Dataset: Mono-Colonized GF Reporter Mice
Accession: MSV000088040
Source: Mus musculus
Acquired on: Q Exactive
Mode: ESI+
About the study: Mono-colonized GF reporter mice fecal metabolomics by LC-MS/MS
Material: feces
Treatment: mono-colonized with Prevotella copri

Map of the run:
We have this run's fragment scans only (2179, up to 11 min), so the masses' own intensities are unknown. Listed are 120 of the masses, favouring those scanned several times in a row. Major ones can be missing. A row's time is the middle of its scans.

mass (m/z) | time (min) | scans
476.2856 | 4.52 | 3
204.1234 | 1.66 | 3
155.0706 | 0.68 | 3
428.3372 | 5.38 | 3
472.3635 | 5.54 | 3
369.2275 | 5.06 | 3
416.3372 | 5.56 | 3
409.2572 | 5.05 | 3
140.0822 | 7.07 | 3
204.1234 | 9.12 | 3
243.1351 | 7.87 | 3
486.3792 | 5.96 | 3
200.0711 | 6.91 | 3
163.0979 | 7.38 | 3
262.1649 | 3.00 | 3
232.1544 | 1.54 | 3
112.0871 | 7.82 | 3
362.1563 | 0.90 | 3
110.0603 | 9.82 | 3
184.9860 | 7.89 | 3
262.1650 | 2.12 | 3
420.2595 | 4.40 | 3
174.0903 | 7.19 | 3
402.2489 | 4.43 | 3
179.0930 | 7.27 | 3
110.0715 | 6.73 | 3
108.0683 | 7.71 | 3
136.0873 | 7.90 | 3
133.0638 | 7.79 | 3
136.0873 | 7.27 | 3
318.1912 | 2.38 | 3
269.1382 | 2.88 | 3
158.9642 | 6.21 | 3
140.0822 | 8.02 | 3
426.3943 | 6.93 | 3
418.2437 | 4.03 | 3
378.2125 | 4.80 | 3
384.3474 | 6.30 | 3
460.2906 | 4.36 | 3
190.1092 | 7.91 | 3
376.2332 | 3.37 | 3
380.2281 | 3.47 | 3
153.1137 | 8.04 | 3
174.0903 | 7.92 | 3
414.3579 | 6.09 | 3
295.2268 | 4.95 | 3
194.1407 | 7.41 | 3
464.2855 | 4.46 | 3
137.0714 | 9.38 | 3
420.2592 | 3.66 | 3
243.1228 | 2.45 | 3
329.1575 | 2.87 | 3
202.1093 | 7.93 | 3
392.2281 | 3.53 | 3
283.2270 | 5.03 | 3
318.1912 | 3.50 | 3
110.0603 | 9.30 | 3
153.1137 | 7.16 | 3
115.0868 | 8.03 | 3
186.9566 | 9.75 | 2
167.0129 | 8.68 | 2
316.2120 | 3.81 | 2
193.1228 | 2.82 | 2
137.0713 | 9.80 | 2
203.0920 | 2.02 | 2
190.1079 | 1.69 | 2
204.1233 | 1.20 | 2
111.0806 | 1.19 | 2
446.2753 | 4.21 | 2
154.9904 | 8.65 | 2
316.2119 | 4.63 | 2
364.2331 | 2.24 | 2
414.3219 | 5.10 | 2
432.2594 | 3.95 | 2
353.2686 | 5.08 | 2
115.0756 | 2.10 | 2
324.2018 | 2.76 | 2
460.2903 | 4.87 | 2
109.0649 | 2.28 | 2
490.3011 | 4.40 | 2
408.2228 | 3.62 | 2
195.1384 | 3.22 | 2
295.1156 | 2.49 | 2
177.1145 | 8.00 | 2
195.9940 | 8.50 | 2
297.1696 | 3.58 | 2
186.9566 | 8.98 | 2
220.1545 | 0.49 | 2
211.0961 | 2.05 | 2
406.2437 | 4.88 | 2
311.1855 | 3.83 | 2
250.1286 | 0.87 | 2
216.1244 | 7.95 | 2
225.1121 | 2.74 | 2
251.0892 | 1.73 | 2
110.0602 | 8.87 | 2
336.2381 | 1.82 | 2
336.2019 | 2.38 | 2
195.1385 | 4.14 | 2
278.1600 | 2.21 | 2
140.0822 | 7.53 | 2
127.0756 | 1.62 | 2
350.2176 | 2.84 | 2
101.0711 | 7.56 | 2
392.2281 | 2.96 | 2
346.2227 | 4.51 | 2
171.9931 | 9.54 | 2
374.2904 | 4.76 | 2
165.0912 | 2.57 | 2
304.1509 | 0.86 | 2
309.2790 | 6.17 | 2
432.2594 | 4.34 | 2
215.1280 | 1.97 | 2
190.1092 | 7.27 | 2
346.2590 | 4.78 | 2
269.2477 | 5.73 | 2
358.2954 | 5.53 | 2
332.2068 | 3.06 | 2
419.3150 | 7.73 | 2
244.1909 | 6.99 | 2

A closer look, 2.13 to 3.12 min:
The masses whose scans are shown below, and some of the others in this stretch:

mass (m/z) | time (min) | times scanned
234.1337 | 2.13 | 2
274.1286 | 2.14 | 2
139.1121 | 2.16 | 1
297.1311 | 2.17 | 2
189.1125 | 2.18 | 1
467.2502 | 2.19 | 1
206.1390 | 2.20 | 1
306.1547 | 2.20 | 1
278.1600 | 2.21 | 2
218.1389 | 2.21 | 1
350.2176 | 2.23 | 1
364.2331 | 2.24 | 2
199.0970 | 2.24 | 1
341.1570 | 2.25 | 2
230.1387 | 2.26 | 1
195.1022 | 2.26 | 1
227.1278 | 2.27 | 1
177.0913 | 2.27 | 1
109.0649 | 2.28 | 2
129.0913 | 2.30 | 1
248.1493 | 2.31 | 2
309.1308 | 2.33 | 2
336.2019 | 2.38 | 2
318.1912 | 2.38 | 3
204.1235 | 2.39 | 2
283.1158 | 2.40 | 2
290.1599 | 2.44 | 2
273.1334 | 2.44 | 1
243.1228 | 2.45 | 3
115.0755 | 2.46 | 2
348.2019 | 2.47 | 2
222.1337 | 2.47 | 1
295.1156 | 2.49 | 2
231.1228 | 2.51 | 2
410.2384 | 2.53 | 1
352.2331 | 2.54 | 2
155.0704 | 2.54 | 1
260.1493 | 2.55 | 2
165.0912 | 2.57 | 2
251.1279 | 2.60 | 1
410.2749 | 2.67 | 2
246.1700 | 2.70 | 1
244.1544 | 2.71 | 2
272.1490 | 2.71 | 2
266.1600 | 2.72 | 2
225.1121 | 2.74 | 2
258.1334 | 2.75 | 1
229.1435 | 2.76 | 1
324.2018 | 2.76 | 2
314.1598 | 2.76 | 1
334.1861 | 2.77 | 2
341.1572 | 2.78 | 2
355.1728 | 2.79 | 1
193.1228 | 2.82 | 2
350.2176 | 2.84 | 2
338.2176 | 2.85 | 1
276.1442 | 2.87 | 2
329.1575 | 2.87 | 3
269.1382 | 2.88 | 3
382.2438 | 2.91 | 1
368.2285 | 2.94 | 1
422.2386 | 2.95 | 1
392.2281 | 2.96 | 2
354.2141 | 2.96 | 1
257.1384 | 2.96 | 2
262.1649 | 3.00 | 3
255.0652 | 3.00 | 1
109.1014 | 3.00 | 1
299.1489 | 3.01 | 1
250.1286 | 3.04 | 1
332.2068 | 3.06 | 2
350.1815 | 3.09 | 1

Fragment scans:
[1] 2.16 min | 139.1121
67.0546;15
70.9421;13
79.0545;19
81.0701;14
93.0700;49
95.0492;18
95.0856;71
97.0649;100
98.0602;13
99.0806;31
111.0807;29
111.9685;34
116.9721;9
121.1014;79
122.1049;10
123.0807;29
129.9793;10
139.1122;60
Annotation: Fragment formulas: 111.0807 C7H11O+, 99.0806 C6H11O+, 97.0649 C6H9O+, 95.0856 C7H11+, 93.0700 C7H9+, 79.0545 C6H7+. Composition C9H15O+; not identified further.

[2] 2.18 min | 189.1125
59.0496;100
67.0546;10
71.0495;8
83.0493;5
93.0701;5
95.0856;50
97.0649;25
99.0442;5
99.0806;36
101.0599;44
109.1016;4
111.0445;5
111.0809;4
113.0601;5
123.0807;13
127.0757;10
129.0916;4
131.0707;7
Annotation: Assigned product ions: 95.0856 C7H11+, 59.0496 C3H7O+. Composition C9H17O4+; not identified further.

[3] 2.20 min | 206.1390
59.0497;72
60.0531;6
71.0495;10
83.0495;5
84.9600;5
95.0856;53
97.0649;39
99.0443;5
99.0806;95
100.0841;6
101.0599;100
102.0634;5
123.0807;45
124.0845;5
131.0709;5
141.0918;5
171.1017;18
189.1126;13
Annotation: Assigned product ions: 171.1017 C9H15O3+, 101.0599 C5H9O2+, 99.0806 C6H11O+, 97.0649 C6H9O+, 95.0856 C7H11+, 59.0497 C3H7O+. C9H20NO4+; most likely C9H16O4 as [M+NH4]+. No structure assigned.

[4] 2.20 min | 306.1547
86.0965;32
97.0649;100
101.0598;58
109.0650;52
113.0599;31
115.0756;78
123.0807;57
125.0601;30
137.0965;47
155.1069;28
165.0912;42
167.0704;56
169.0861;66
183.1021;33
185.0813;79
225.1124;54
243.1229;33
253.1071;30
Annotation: Peaks explained: 185.0813 C9H13O4+, 97.0649 C6H9O+. Composition C13H24NO7+; not identified further.

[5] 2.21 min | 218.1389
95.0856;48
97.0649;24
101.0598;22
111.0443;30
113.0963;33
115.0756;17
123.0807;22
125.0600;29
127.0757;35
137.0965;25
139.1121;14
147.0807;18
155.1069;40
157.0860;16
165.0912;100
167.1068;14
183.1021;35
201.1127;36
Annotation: Fragment formulas: 165.0912 C10H13O2+, 155.1069 C9H15O2+, 95.0856 C7H11+. Composition C10H20NO4+; not identified further.

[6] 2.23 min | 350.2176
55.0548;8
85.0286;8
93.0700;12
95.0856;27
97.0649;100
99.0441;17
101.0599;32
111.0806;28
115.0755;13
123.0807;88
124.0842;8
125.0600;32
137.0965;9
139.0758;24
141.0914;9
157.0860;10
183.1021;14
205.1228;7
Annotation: Fragment formulas: 125.0600 C7H9O2+, 101.0599 C5H9O2+, 97.0649 C6H9O+. C16H32NO7+; most likely C16H28O7 as [M+NH4]+. No structure assigned.

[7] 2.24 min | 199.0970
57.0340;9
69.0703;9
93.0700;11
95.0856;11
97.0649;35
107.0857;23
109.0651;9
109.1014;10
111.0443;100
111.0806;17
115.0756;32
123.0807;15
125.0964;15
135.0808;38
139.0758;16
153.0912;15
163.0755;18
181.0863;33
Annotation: Peaks explained: 181.0863 C10H13O3+, 135.0808 C9H11O+, 115.0756 C6H11O2+, 111.0443 C6H7O2+, 107.0857 C8H11+, 97.0649 C6H9O+. Composition C10H15O4+; not identified further.

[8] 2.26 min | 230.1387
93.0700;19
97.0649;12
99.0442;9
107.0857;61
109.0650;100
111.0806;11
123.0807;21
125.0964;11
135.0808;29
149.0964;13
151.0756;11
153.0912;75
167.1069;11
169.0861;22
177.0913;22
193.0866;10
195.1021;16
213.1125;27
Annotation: Assigned product ions: 213.1125 C11H17O4+, 169.0861 C9H13O3+, 153.0912 C9H13O2+, 135.0808 C9H11O+, 109.0650 C7H9O+, 107.0857 C8H11+. Composition C11H20NO4+; not identified further.

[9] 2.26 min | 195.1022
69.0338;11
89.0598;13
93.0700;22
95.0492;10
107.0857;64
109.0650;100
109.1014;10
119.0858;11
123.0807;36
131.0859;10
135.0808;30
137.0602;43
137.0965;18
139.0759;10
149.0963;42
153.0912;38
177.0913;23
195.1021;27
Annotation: Fragments: 153.0912 C9H13O2+, 149.0963 C10H13O+, 137.0602 C8H9O2+, 135.0808 C9H11O+, 109.0650 C7H9O+, 107.0857 C8H11+. Composition C11H15O3+; not identified further.

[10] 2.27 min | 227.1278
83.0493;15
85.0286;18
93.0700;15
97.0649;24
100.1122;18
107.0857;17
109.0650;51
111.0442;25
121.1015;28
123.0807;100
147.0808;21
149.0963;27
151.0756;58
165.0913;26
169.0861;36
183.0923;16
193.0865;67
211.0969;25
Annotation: Assigned ions: 193.0865 C11H13O3+, 151.0756 C9H11O2+, 109.0650 C7H9O+. Composition C12H19O4+; not identified further.

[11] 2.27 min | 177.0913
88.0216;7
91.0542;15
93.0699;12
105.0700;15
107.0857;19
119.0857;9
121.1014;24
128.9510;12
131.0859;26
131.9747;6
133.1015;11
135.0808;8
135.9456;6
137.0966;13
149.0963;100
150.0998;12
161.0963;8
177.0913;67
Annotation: Peaks explained: 149.0963 C10H13O+, 131.0859 C10H11+, 107.0857 C8H11+, 91.0542 C7H7+. Composition C11H13O2+; not identified further.

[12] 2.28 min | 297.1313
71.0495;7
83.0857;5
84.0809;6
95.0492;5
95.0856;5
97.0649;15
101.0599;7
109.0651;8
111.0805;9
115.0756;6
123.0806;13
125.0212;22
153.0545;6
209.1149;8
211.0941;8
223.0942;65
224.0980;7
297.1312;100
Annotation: Peaks explained: 223.0942 C10H16NaO4+, 125.0212 C4H6NaO3+, 111.0805 C7H11O+, 97.0649 C6H9O+. C13H22NaO6+; most likely C13H22O6 as [M+Na]+. No structure assigned.

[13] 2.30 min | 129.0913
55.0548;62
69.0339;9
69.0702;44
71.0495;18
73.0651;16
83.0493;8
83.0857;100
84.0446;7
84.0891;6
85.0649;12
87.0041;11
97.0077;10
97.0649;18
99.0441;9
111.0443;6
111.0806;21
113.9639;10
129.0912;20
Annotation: Assigned ions: 111.0806 C7H11O+, 83.0857 C6H11+, 69.0702 C5H9+, 55.0548 C4H7+. C7H13O2+; most likely C7H12O2 as [M+H]+. No structure assigned.

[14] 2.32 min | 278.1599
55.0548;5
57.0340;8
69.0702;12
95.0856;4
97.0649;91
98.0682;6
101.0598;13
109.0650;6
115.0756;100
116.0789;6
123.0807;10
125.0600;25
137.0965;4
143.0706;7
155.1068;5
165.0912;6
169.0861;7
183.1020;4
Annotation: Fragment formulas: 125.0600 C7H9O2+, 115.0756 C6H11O2+, 101.0598 C5H9O2+, 97.0649 C6H9O+, 69.0702 C5H9+, 57.0340 C3H5O+. C12H24NO6+; most likely C12H20O6 as [M+NH4]+. No structure assigned.

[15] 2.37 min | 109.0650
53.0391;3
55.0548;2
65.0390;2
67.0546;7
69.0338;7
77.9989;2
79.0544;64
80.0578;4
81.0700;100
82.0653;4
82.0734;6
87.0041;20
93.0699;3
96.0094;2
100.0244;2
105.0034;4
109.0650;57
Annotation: Assigned product ions: 81.0700 C6H9+, 79.0544 C6H7+, 69.0338 C4H5O+, 67.0546 C5H7+. Composition C7H9O+; not identified further.

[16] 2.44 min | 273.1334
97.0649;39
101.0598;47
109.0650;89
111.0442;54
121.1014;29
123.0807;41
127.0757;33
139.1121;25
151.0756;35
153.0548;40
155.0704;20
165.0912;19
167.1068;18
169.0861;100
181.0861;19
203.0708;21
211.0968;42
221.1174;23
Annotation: Fragments: 211.0968 C11H15O4+, 169.0861 C9H13O3+, 153.0548 C8H9O3+, 111.0442 C6H7O2+, 109.0650 C7H9O+, 101.0598 C5H9O2+. C13H21O6+; most likely C13H20O6 as [M+H]+. No structure assigned.

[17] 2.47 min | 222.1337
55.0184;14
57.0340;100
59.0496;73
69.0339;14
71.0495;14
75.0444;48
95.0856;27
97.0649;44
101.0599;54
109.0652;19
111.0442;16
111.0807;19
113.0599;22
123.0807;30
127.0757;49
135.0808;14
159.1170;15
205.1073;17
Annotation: Assigned product ions: 59.0496 C3H7O+, 57.0340 C3H5O+. C9H20NO5+; most likely C9H16O5 as [M+NH4]+. No structure assigned.

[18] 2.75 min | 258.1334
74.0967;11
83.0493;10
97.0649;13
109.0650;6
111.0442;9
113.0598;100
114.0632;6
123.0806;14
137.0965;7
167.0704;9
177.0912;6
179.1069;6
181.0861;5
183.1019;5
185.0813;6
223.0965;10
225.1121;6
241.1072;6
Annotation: Fragment formulas: 223.0965 C12H15O4+, 167.0704 C9H11O3+, 113.0598 C6H9O2+, 111.0442 C6H7O2+, 97.0649 C6H9O+, 83.0493 C5H7O+. Composition C12H20NO5+; not identified further.

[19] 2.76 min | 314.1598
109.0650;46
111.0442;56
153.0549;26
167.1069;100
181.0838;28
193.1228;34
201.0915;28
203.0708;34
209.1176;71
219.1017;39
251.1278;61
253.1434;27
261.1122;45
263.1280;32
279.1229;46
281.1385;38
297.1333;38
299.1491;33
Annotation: Fragment formulas: 209.1176 C12H17O3+, 167.1069 C10H15O2+. Composition C15H24NO6+; not identified further.

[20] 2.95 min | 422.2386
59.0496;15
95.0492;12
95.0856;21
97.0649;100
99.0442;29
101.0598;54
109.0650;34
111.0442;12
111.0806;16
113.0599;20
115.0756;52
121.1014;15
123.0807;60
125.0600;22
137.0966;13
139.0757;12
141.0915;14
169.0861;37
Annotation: Fragment formulas: 115.0756 C6H11O2+, 101.0598 C5H9O2+, 97.0649 C6H9O+. C19H36NO9+; most likely C19H32O9 as [M+NH4]+. No structure assigned.

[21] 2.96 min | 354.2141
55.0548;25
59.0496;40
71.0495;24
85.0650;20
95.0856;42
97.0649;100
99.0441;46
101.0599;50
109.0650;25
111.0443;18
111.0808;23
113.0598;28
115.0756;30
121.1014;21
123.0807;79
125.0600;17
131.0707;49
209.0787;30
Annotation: Ion formula probably C15H32NO8+. This ion alone may not settle the call.

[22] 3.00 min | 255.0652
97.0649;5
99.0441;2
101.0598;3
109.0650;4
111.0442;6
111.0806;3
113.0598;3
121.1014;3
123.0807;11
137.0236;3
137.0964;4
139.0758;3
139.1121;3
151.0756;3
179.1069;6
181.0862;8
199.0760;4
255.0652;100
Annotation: Fragments: 199.0760 C13H11O2+, 137.0236 C7H5O3+. C15H11O4+; most likely C15H10O4 as [M+H]+. No structure assigned.

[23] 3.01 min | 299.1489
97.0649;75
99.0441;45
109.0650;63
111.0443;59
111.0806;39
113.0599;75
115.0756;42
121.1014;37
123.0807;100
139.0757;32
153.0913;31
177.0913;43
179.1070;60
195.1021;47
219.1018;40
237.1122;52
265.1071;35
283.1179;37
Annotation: Composition C15H23O6+; not identified further. This ion alone may not settle the call.

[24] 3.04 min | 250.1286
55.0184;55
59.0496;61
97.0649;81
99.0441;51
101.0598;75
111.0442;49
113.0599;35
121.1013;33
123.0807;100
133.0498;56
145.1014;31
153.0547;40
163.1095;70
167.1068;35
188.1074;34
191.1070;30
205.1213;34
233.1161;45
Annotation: Assigned ions: 133.0498 C5H9O4+, 101.0598 C5H9O2+, 99.0441 C5H7O2+, 97.0649 C6H9O+, 59.0496 C3H7O+, 55.0184 C3H3O+. Ion formula probably C10H20NO6+.

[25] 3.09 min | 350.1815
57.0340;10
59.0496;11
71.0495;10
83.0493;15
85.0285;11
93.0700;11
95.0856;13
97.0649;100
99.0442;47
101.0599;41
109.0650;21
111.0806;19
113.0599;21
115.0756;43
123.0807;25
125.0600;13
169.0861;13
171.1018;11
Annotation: Fragments: 115.0756 C6H11O2+, 113.0599 C6H9O2+, 109.0650 C7H9O+, 101.0599 C5H9O2+, 99.0442 C5H7O2+, 97.0649 C6H9O+. C15H28NO8+; most likely C15H24O8 as [M+NH4]+. No structure assigned.

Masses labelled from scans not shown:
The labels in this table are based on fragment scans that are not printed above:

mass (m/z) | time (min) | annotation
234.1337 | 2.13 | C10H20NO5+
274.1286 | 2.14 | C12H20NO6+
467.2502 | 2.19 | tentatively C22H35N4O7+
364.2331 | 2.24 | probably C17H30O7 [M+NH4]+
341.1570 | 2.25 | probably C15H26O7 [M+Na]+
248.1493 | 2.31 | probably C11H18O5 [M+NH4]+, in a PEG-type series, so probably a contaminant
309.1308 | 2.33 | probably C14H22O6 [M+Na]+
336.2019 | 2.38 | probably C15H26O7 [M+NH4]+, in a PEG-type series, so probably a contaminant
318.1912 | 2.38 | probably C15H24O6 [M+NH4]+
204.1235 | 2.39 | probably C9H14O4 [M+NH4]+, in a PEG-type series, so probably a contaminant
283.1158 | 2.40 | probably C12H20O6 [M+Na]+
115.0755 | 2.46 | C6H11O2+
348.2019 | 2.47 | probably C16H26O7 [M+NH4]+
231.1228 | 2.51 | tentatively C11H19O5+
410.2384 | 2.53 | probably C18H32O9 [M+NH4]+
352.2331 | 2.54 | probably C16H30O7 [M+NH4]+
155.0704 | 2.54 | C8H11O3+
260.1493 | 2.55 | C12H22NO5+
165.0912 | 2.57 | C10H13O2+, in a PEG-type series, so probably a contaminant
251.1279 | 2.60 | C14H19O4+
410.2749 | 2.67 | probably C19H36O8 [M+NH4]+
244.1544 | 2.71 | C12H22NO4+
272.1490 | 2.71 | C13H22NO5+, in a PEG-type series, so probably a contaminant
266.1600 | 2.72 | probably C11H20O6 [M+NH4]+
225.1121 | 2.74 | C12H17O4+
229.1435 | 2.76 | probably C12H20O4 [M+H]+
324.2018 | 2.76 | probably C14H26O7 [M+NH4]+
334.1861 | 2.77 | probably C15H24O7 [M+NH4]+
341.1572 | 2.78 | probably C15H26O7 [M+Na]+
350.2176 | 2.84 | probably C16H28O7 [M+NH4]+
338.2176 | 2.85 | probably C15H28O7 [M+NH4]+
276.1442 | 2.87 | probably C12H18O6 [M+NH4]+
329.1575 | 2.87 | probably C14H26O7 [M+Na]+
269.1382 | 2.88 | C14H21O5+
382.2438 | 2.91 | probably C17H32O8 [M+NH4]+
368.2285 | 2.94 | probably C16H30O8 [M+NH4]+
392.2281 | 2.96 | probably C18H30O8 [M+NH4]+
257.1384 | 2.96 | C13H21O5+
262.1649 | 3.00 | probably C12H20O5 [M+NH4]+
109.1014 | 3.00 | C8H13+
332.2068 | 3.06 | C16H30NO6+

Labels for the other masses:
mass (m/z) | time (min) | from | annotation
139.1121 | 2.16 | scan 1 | C9H15O+
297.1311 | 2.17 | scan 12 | probably C13H22O6 [M+Na]+
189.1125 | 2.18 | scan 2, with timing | probably [M+H]+ of the molecule that gives 206.1390 (C9H16O4)
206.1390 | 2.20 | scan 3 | probably C9H16O4 [M+NH4]+
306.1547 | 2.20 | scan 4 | C13H24NO7+
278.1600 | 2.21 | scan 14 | probably C12H20O6 [M+NH4]+
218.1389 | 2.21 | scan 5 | C10H20NO4+
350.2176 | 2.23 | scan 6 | probably C16H28O7 [M+NH4]+
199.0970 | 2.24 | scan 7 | C10H15O4+
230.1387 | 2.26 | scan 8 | C11H20NO4+
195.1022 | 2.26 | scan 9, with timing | probably [M+H-2H2O]+ of the molecule that gives 248.1493 (C11H18O5), in a PEG-type series, so probably a contaminant
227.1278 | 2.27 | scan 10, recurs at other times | C12H19O4+ (perhaps background, or a peak's tail)
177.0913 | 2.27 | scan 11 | C11H13O2+
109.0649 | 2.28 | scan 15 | C7H9O+
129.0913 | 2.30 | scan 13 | probably C7H12O2 [M+H]+
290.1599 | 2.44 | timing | probably [M+NH4]+ of the molecule that gives 273.1334 (C13H20O6)
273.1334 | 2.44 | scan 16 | probably C13H20O6 [M+H]+
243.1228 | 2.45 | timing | probably [M+H-H2O]+ of the molecule that gives 283.1158 (C12H20O6)
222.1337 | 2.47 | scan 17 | probably C9H16O5 [M+NH4]+
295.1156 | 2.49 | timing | probably [M+Na]+ of the molecule that gives 273.1334 (C13H20O6)
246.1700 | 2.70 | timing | probably [M+NH4]+ of the molecule that gives 229.1435 (C12H20O4)
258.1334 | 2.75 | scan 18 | C12H20NO5+
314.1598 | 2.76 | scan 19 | C15H24NO6+
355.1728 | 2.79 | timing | probably [M+Na]+ of the molecule that gives 350.2176 (C16H28O7)
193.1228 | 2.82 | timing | probably [M+H-2H2O]+ of the molecule that gives 229.1435 (C12H20O4)
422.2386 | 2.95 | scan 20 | probably C19H32O9 [M+NH4]+
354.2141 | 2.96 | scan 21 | tentatively C15H32NO8+
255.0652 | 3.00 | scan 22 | probably C15H10O4 [M+H]+
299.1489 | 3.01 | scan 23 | probably C15H23O6+
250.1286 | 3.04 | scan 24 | tentatively C10H20NO6+
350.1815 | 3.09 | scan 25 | probably C15H24O8 [M+NH4]+

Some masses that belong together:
- At 2.20 min, 2 masses probably come from one molecule, C9H16O4: 206.1390 [M+NH4]+ and 189.1125 [M+H]+.
- At 2.31 min, 2 masses probably come from one molecule, C11H18O5, in a PEG-type series, so probably a contaminant: 248.1493 [M+NH4]+ and 195.1022 [M+H-2H2O]+.
- At 2.40 min, 2 masses probably come from one molecule, C12H20O6: 283.1158 [M+Na]+ and 243.1228 [M+H-H2O]+.
- At 2.44 min, 3 masses probably come from one molecule, C13H20O6: 273.1334 [M+H]+, 295.1156 [M+Na]+ and 290.1599 [M+NH4]+.
- At 2.76 min, 3 masses probably come from one molecule, C12H20O4: 229.1435 [M+H]+, 246.1700 [M+NH4]+ and 193.1228 [M+H-2H2O]+.
- At 2.84 min, 2 masses probably come from one molecule, C16H28O7: 350.2176 [M+NH4]+ and 355.1728 [M+Na]+.